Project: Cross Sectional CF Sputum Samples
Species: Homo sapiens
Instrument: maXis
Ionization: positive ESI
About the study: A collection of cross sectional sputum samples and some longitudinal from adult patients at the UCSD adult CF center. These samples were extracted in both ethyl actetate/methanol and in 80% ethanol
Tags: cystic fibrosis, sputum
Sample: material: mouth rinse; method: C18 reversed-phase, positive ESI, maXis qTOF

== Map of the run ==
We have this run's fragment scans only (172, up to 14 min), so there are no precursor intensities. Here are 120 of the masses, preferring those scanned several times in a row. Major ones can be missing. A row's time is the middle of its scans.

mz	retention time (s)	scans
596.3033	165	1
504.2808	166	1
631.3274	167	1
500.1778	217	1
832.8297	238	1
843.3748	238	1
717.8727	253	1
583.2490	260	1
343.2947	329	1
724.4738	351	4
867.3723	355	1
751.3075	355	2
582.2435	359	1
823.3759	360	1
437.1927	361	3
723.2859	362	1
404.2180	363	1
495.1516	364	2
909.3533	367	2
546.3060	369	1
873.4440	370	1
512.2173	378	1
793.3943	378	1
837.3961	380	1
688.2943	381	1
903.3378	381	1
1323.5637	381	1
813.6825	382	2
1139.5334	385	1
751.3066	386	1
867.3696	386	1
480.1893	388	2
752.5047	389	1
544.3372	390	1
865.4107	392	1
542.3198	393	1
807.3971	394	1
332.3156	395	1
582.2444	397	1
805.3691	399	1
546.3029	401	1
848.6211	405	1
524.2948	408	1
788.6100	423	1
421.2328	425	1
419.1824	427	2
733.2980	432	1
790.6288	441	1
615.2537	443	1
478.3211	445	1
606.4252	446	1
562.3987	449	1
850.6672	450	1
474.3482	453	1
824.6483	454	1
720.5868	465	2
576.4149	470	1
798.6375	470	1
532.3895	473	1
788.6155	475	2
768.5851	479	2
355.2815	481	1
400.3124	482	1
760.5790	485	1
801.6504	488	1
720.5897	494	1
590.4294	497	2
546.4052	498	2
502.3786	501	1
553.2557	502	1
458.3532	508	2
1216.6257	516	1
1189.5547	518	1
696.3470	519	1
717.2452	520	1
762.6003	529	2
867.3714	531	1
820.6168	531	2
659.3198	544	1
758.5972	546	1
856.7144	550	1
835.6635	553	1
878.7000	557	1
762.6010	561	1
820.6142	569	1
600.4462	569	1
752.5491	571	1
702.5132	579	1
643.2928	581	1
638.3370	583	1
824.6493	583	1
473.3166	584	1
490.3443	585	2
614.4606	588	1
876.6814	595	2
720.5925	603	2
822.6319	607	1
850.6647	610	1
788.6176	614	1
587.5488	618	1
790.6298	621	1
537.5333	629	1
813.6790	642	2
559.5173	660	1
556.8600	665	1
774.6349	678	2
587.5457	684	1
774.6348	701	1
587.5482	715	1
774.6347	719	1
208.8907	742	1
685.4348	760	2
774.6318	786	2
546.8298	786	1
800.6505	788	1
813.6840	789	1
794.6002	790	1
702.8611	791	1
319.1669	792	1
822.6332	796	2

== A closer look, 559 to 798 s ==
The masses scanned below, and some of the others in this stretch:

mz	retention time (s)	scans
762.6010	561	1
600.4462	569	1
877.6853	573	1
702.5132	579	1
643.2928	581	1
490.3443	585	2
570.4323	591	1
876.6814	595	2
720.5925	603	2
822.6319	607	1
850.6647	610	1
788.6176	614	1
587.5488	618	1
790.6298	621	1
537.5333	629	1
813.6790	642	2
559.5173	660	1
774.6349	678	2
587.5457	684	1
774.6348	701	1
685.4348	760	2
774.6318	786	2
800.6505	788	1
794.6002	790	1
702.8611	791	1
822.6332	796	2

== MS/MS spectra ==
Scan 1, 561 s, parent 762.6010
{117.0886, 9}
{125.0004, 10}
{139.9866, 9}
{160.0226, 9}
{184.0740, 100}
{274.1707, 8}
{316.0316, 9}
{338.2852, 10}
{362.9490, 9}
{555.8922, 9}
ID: Likely formula C42H84NO8P ([M+H]+, ion C42H85NO8P+). Class: Glycerophospholipids.
Peaks:
125.0004 C2H6O4P+
338.2852 C24H36N+

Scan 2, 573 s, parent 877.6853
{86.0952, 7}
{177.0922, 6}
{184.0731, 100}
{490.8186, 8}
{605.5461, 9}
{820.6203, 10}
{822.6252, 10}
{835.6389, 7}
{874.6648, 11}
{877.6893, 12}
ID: A weak lead: PC O-44:6, C52H94NO7P, [M+H]+. What was isolated is the M+1 isotope of that ion.

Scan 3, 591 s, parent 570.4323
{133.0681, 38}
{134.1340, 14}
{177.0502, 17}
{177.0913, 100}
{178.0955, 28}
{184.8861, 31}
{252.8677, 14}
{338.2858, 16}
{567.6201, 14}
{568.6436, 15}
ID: Unknown.

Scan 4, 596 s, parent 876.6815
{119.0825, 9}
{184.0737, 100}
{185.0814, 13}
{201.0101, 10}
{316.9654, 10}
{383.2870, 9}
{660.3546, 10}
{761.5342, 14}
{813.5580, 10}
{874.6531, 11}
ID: Lipid: PC O-44:6 (C52H94NO7P, [M+H]+).
Peaks:
185.0814 C9H13O4+

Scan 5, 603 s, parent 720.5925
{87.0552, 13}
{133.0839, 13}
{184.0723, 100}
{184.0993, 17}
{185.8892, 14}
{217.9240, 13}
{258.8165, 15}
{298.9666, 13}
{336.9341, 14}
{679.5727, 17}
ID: Level 3: PC O-32:0 | C40H82NO7P | [M+H]+. Only the total of carbons and double bonds is known.

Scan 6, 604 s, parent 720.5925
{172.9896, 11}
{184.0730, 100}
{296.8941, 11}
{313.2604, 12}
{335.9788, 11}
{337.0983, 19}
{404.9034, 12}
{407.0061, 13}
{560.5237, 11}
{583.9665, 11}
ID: Lipid: PC O-32:0 (C40H82NO7P, [M+H]+).

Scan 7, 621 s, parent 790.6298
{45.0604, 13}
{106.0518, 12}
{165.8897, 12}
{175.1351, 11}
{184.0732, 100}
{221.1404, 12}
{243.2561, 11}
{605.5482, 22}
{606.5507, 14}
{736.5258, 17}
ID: PC 36:0, C44H88NO8P, [M+H]+; phosphatidylcholine by its class-specific fragments. Sum composition; the individual chains are not resolved.
Peaks:
175.1351 C12H17N+•
605.5482 C39H73O4+

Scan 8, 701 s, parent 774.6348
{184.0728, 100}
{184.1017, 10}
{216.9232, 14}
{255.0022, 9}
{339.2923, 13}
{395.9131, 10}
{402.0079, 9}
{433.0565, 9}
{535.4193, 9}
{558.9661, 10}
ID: [M+H]+ of PC O-36:1, C44H88NO7P (rule-based lipid annotation).
Peaks:
339.2923 C24H37N+•

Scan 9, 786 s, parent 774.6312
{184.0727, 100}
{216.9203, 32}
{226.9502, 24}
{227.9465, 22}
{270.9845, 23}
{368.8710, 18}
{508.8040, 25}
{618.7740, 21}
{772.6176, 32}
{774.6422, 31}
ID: Tentative composition C44H89NO7P+. A better scan would help confirm this. Much of the strong signal is not assigned to this ion.

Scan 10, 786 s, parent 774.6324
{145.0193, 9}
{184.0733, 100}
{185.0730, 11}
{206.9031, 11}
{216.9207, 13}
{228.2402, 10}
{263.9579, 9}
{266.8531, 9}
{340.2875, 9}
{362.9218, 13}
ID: ether phosphatidylcholine; PC O-36:1; C44H88NO7P; [M+H]+.

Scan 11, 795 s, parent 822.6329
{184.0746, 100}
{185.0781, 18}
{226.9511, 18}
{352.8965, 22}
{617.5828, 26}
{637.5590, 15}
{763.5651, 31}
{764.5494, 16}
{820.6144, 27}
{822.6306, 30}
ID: Tentative composition C46H90NNaO7P+. This ion alone may not settle the call.
Peaks:
637.5590 C43H73O3+
763.5651 C43H81NaO7P+ (C3H9N lost)
822.6306 precursor

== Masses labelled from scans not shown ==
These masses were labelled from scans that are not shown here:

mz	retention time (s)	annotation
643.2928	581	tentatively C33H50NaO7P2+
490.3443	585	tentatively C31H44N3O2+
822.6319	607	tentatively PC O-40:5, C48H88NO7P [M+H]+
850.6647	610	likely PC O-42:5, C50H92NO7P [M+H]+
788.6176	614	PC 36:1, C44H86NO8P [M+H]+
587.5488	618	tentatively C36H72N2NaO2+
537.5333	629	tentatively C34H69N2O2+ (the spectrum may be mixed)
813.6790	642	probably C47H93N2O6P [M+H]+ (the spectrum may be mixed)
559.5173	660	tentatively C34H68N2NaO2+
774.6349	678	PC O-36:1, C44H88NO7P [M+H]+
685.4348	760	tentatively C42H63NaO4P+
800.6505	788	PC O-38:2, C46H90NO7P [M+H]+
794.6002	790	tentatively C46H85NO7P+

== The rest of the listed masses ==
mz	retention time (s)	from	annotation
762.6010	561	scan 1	probably C42H84NO8P [M+H]+
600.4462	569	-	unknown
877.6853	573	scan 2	perhaps an isotope peak of C52H95NO7P+
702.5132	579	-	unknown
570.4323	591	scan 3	unknown
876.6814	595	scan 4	PC O-44:6, C52H94NO7P [M+H]+
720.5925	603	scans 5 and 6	PC O-32:0, C40H82NO7P [M+H]+
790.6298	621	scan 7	PC 36:0, C44H88NO8P [M+H]+
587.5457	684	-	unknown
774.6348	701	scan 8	PC O-36:1, C44H88NO7P [M+H]+
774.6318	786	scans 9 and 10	PC O-36:1, C44H88NO7P [M+H]+
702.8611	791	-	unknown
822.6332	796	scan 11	tentatively C46H90NNaO7P+